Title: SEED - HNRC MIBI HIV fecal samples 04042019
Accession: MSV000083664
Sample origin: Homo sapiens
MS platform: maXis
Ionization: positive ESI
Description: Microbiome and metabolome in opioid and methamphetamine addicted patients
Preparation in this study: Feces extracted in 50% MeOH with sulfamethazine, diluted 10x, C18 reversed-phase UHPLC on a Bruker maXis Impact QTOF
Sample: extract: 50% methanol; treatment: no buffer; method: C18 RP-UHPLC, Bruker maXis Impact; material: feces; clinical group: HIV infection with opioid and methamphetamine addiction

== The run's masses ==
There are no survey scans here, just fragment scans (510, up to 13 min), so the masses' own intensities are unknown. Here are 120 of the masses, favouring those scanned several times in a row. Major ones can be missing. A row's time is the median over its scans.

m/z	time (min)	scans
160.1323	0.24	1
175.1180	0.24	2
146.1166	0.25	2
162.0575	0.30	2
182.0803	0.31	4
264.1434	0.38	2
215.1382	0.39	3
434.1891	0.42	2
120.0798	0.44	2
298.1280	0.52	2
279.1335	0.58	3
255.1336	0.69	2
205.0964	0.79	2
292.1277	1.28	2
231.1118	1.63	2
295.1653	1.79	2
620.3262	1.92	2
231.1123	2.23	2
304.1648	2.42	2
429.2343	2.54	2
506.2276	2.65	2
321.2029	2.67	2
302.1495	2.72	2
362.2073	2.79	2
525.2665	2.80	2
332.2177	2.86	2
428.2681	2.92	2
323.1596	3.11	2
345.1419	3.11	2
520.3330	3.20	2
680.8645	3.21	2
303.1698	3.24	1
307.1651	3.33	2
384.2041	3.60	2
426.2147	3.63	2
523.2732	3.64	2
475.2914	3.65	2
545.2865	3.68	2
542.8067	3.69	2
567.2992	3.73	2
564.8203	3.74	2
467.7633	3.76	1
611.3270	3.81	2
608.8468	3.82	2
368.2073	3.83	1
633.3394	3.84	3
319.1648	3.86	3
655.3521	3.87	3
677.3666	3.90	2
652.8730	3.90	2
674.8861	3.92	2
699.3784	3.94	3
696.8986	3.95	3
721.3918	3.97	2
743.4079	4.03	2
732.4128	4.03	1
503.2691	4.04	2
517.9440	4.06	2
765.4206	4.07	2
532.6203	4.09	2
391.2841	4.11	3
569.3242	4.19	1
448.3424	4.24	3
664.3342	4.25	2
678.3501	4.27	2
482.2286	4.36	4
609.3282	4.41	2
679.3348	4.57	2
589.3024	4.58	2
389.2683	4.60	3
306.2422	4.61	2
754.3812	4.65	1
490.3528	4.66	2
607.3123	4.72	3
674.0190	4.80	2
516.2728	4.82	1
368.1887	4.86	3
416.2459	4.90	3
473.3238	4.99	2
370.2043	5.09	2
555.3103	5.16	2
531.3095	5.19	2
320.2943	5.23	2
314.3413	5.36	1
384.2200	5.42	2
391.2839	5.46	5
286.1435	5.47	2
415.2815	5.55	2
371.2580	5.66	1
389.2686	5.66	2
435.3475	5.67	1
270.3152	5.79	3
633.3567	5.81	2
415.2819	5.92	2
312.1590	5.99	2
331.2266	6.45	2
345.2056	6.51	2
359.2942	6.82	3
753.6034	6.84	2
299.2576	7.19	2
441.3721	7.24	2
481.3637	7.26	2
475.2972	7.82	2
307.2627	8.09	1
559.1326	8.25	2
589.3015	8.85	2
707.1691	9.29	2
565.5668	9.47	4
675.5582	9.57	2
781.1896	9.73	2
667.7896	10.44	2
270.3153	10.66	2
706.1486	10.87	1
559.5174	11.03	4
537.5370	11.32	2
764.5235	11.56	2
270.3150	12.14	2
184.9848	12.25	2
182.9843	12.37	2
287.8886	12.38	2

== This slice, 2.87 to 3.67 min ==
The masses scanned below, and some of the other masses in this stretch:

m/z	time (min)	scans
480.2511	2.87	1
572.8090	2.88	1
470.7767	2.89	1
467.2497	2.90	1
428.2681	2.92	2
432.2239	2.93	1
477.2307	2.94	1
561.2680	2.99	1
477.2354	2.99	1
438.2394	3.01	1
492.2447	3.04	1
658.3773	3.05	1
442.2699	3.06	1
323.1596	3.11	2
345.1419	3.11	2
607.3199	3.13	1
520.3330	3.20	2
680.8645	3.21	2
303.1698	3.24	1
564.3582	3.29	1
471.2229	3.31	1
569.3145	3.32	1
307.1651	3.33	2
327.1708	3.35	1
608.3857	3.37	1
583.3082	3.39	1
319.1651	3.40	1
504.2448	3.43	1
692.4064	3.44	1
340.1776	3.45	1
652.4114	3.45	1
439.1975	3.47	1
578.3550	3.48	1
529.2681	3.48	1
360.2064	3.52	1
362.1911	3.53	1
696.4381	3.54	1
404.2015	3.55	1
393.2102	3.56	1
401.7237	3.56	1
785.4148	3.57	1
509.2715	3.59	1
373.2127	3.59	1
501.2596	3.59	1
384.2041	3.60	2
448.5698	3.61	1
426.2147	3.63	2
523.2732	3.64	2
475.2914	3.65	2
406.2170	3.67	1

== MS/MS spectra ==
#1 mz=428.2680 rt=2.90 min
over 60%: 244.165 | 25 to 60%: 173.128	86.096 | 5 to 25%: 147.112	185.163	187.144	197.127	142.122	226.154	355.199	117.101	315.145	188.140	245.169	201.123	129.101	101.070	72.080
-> By mass alone: 147.112 C6H15N2O2+, 142.122 C8H16NO+, 117.101 C5H13N2O+, 101.070 C4H9N2O+, 86.096 C5H12N+, 72.080 C4H10N+. Often a marker: 86.096 (leucine or isoleucine immonium); isomers are possible.

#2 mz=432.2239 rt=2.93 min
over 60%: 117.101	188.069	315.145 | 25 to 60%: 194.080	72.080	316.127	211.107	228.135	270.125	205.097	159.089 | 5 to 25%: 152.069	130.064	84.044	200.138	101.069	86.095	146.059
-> Likely CC(C)C(N)C(=O)NC(CCC(N)=O)C(=O)NC(Cc1c[nH]c2ccccc12)C(=O)O or a close isomer (C21H29N5O5, [M+H]+). Confidence 0.75.
Peak assignments: m/z 316.127 C16H18N3O4+; m/z 211.107 C10H15N2O3+; m/z 200.138 C9H18N3O2+; m/z 194.080 C10H12NO3+; m/z 188.069 C11H10NO2+; m/z 152.069 C8H10NO2+; m/z 146.059 C9H8NO+; m/z 130.064 C9H8N+; m/z 117.101 C5H13N2O+; m/z 86.095 C5H12N+; m/z 84.044 C4H6NO+; m/z 72.080 C4H10N+

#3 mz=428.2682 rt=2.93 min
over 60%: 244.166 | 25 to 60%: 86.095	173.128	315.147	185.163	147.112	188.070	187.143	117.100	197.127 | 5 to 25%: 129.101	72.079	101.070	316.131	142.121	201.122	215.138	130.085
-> By mass alone: 147.112 C6H15N2O2+, 101.070 C4H9N2O+.

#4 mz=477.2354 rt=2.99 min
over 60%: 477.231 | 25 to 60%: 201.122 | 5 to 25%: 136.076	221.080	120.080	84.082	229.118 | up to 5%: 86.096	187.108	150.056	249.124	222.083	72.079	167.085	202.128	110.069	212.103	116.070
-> By mass alone: 120.080 C8H10N+, 116.070 C5H10NO2+, 86.096 C5H12N+. Often a marker: 120.080 (phenylalanine immonium), 86.096 (leucine or isoleucine immonium); isomers are possible.

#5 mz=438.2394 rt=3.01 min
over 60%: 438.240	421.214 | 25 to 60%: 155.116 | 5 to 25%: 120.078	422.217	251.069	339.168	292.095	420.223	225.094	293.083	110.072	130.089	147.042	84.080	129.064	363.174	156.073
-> By mass alone: 84.080 C5H10N+.

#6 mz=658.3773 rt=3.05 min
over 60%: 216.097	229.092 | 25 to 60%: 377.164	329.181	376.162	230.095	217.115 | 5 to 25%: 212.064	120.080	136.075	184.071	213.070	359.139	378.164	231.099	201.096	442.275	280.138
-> Likely formula C29H51N7O10 ([M+H]+, ion C29H52N7O10+). Confidence 0.88. Class: Polypeptides. A better scan would help confirm this.
Peak assignments: m/z 377.164 C14H25N4O8+; m/z 376.162 C19H24N2O6+•; m/z 329.181 C14H25N4O5+; m/z 229.092 C8H13N4O4+; m/z 212.064 C6H8N6O3+•; m/z 201.096 C7H13N4O3+; m/z 184.071 C7H10N3O3+; m/z 136.075 C8H10NO+; m/z 120.080 C8H10N+

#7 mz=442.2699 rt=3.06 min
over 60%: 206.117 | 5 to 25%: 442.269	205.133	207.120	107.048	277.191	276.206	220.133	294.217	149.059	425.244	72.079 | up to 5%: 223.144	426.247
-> Likely formula C25H35N3O4 ([M+H]+, ion C25H36N3O4+). Confidence 0.87. Class: Phenols.
Ranked candidates for C25H35N3O4 [M+H]+: NCCCCN(CCCNC(=O)CCc1ccc(O)cc1)C(=O)CCc1ccc(O)cc1 (in silico): 11%; O=C(CCc1ccc(O)cc1)NCCCCNCCCNC(=O)CCc1ccc(O)cc1 (in silico): 5%; other: 84%
Peak assignments: m/z 442.269 precursor; m/z 294.217 C16H28N3O2+; m/z 277.191 C16H25N2O2+; m/z 276.206 C16H26N3O+; m/z 223.144 C12H19N2O2+; m/z 220.133 C13H18NO2+; m/z 206.117 C12H16NO2+; m/z 205.133 C12H17N2O+; m/z 149.059 C9H9O2+; m/z 107.048 C7H7O+

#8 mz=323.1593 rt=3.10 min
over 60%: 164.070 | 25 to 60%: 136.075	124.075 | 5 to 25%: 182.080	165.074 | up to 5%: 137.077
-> Best ion formula, uncertain: C16H23N2O5+. Confidence 0.51.
Peak assignments: m/z 182.080 C9H12NO3+; m/z 164.070 C9H10NO2+; m/z 136.075 C8H10NO+; m/z 124.075 C7H10NO+

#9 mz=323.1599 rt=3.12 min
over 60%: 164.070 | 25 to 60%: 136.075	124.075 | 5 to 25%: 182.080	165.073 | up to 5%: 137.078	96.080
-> Best ion formula, uncertain: C16H23N2O5+. Confidence 0.51.
Peak assignments: m/z 182.080 C9H12NO3+; m/z 164.070 C9H10NO2+; m/z 136.075 C8H10NO+; m/z 124.075 C7H10NO+

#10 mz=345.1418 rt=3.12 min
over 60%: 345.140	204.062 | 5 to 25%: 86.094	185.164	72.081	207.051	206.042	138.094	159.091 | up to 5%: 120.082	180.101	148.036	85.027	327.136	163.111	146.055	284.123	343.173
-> Best ion formula, uncertain: C13H21N4O7+. Possibly formed in the source. Confidence 0.72.
Peak assignments: m/z 345.140 precursor; m/z 284.123 C12H18N3O5+; m/z 207.051 C10H9NO4+•; m/z 185.164 C10H21N2O+; m/z 180.101 C10H14NO2+; m/z 163.111 C11H15O+; m/z 159.091 C10H11N2+; m/z 146.055 C4H8N3O3+; m/z 85.027 C4H5O2+; m/z 72.081 C4H10N+

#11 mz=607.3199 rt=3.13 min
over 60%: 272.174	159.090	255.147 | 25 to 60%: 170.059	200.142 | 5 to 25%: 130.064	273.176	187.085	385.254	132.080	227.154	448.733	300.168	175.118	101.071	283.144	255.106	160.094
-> By mass alone: 159.090 C10H11N2+, 132.080 C9H10N+, 130.064 C9H8N+, 101.071 C4H9N2O+. Often a marker: 159.090 (tryptophan immonium), 130.064 (indole methylene); isomers are possible.

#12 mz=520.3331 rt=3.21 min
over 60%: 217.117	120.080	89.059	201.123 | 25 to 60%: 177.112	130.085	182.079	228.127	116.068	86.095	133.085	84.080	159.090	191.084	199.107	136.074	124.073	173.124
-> The ion is C22H50NO12+. A better scan would help confirm this.

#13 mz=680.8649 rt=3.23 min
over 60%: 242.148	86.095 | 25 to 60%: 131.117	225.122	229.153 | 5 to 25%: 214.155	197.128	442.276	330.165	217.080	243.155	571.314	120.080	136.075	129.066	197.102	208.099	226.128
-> By mass alone: 136.075 C8H10NO+, 131.117 C6H15N2O+, 120.080 C8H10N+, 86.095 C5H12N+. Often a marker: 86.095 (leucine or isoleucine immonium); isomers are possible.

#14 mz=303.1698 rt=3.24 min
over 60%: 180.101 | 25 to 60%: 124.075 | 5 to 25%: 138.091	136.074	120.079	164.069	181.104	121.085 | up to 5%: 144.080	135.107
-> Best ion formula, uncertain: C17H23N2O3+. Confidence 0.53.
Peak assignments: m/z 180.101 C10H14NO2+; m/z 164.069 C9H10NO2+; m/z 144.080 C10H10N+; m/z 138.091 C8H12NO+; m/z 136.074 C8H10NO+; m/z 124.075 C7H10NO+; m/z 121.085 C5H13O3+

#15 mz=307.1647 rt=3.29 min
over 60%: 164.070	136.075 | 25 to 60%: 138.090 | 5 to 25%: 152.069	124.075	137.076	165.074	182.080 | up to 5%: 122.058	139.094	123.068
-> The ion is C16H23N2O4+. A better scan would help confirm this. Confidence 0.97.
Peak assignments: m/z 182.080 C9H12NO3+; m/z 164.070 C9H10NO2+; m/z 152.069 C8H10NO2+; m/z 138.090 C8H12NO+; m/z 136.075 C8H10NO+; m/z 124.075 C7H10NO+; m/z 122.058 C7H8NO+

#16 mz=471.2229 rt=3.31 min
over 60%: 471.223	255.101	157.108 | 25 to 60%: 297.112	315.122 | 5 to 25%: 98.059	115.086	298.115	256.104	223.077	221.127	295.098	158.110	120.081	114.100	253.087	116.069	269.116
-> By mass alone: 115.086 C5H11N2O+.

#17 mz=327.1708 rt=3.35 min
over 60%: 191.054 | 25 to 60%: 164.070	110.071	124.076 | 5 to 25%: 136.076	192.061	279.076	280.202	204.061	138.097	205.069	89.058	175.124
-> Best ion formula, uncertain: C19H23N2O3+. A better scan would help confirm this. Much of the strong signal is not assigned to this ion.

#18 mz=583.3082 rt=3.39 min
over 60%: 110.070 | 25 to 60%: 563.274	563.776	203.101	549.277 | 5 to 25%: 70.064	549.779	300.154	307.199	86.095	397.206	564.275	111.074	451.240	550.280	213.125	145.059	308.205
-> By mass alone: 145.059 C5H9N2O3+, 110.070 C5H8N3+, 86.095 C5H12N+, 70.064 C4H8N+. Often a marker: 110.070 (histidine immonium), 70.064 (proline immonium); isomers are possible.

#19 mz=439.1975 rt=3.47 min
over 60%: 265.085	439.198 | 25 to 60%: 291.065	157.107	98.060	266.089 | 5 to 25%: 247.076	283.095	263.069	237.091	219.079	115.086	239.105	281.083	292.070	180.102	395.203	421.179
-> [M+H]+ of C23H26N4O5; a weak lead is NC(N)=NCCCCNC(=O)C1c2cc(C=CC(=O)O)ccc2OC1c1ccc(O)cc1 or something close to it. Confidence 0.51.
Ranked candidates for C23H26N4O5 [M+H]+: NC(N)=NCCCCNC(=O)C1c2cc(C=CC(=O)O)ccc2OC1c1ccc(O)cc1: 38%; NC(N)=NCCCCNC(=O)C=Cc1ccc2c(c1)C(C(=O)O)C(c1ccc(O)cc1)O2: 7%; N=C(N)NCCCCNC(=O)C1C(=Cc2ccc(O)cc2)C(=O)OC1c1ccc(O)cc1 (in silico): 3%; other: 52%
Peak assignments: m/z 439.198 precursor; m/z 291.065 C18H11O4+; m/z 283.095 C17H15O4+; m/z 265.085 C17H13O3+; m/z 263.069 C17H11O3+; m/z 239.105 C16H15O2+; m/z 237.091 C16H13O2+; m/z 219.079 C16H11O+; m/z 180.102 C10H14NO2+; m/z 157.107 C6H13N4O+; m/z 115.086 C5H11N2O+; m/z 98.060 C5H8NO+

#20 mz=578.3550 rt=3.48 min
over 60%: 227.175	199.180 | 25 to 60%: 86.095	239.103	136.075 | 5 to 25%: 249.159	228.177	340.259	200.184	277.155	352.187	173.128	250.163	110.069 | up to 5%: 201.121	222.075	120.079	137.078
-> Best ion formula, uncertain: C29H48N5O7+. Confidence 0.79.
Ranked candidates for C29H47N5O7 [M+H]+: CCC(C)C(N)C(=O)NC(CC(C)C)C(=O)NC(CC(C)C)C(=O)NC(Cc1ccc(O)cc1)C(=O)NCC(=O)O (in silico): 6%; CCC(C)C(N)C(=O)NC(C(=O)NC(C(=O)NCC(=O)NC(Cc1ccc(O)cc1)C(=O)O)C(C)CC)C(C)CC (in silico): 5%; other: 89%
Peak assignments: m/z 340.259 C18H34N3O3+; m/z 277.155 C18H19N3+•; m/z 249.159 C14H21N2O2+; m/z 227.175 C12H23N2O2+; m/z 222.075 C11H12NO4+; m/z 201.121 C9H17N2O3+; m/z 199.180 C11H23N2O+; m/z 173.128 C8H17N2O2+; m/z 136.075 C8H10NO+; m/z 86.095 C5H12N+

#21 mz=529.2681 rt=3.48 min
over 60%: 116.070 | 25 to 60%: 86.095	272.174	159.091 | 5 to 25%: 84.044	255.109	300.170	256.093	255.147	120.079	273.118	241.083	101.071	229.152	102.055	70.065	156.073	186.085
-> By mass alone: 120.079 C8H10N+, 116.070 C5H10NO2+, 101.071 C4H9N2O+, 86.095 C5H12N+, 84.044 C4H6NO+, 70.065 C4H8N+. Often a marker: 120.079 (phenylalanine immonium), 86.095 (leucine or isoleucine immonium), 84.044 (glutamate or glutamine fragment); isomers are possible.

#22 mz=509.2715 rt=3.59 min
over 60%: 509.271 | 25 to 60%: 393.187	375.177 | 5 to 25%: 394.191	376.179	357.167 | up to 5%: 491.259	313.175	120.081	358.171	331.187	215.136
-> Best ion formula, uncertain: C25H42NaO9+. Confidence 0.60.
Ranked candidates for C25H42O9 [M+Na]+: CCC(C)(C)C(=O)OC1CC(C)(O)C(O)C2=CC(O)C(C)C(CCC(O)CC(O)CC(=O)O)C21: 22%; other: 78%
Peak assignments: m/z 509.271 precursor; m/z 491.259 C25H40NaO8+; m/z 393.187 C19H30NaO7+; m/z 375.177 C19H28NaO6+; m/z 331.187 C18H28NaO4+; m/z 313.175 C18H26NaO3+

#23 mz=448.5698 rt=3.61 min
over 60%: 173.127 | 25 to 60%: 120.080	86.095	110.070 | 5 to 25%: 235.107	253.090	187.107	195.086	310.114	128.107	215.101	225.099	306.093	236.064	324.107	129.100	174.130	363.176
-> By mass alone: 128.107 C7H14NO+, 120.080 C8H10N+, 110.070 C5H8N3+. Often a marker: 120.080 (phenylalanine immonium), 110.070 (histidine immonium); isomers are possible.

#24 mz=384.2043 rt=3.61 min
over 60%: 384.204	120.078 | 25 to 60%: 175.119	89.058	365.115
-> [M+Na]+ of C23H27N3O; best candidate, uncertain: Prenoxdiazine, c1ccc(C(Cc2noc(CCN3CCCCC3)n2)c2ccccc2)cc1. A better scan would help confirm this. Confidence 0.58.
Ranked candidates for C23H27N3O [M+Na]+: Prenoxdiazine, c1ccc(C(Cc2noc(CCN3CCCCC3)n2)c2ccccc2)cc1: 58%; other: 42%
Peak assignments: m/z 384.204 precursor; m/z 175.119 C9H16N2Na+; m/z 120.078 C6H11NNa+

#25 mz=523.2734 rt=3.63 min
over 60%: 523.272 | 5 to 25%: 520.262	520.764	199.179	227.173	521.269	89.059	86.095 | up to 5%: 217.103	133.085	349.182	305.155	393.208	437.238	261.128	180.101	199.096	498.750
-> By mass alone: 89.059 C4H9O2+, 86.095 C5H12N+. Often a marker: 89.059 (polyethylene glycol unit), 86.095 (leucine or isoleucine immonium); isomers are possible.

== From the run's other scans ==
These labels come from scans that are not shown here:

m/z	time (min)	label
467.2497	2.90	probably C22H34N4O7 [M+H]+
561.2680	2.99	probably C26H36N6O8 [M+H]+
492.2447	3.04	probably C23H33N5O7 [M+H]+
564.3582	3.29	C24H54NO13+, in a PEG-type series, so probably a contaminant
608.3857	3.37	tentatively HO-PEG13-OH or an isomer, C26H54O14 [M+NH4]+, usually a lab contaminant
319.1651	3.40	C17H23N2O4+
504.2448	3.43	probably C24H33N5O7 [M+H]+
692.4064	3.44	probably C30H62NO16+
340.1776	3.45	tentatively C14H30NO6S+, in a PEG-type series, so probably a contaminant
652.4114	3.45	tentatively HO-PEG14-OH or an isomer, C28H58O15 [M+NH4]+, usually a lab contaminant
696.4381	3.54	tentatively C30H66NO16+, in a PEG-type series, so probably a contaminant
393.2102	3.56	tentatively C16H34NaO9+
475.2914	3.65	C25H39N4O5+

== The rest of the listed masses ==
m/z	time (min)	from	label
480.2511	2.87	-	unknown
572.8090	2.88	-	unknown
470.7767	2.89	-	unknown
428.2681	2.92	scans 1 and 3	unknown
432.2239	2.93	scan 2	likely CC(C)C(N)C(=O)NC(CCC(N)=O)C(=O)NC(Cc1c[nH]c2ccccc12)C(=O)O or an isomer, C21H29N5O5 [M+H]+
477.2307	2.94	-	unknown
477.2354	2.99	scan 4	unknown
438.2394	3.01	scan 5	unknown
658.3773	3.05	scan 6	probably C29H51N7O10 [M+H]+
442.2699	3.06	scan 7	probably C25H35N3O4 [M+H]+
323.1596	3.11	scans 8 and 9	tentatively C16H23N2O5+
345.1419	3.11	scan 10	tentatively C13H21N4O7+
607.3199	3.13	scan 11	unknown
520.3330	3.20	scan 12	probably C22H50NO12+, in a PEG-type series, so probably a contaminant
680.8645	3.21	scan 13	unknown
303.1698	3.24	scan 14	tentatively C17H23N2O3+
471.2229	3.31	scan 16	unknown
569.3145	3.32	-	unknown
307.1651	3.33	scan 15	probably C16H23N2O4+
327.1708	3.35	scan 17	tentatively C19H23N2O3+ (the spectrum may be mixed)
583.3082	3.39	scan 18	unknown
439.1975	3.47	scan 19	tentatively NC(N)=NCCCCNC(=O)C1c2cc(C=CC(=O)O)ccc2OC1c1ccc(O)cc1 or an isomer, C23H26N4O5 [M+H]+
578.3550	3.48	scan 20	tentatively C29H48N5O7+
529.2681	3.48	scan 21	unknown
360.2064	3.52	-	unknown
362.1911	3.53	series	likely an ethoxylated polymer, in a series with steps of C2H4O
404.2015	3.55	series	likely an ethoxylated polymer, in a series with steps of C2H4O
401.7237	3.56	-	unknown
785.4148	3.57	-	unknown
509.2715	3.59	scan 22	tentatively C25H42NaO9+
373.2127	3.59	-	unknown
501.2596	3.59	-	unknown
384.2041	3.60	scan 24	tentatively Prenoxdiazine, C23H27N3O [M+Na]+
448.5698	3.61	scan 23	unknown
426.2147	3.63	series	likely an ethoxylated polymer, in a series with steps of C2H4O
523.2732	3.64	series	likely an ethoxylated polymer, in a series with steps of C2H4O
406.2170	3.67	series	likely an ethoxylated polymer, in a series with steps of C2H4O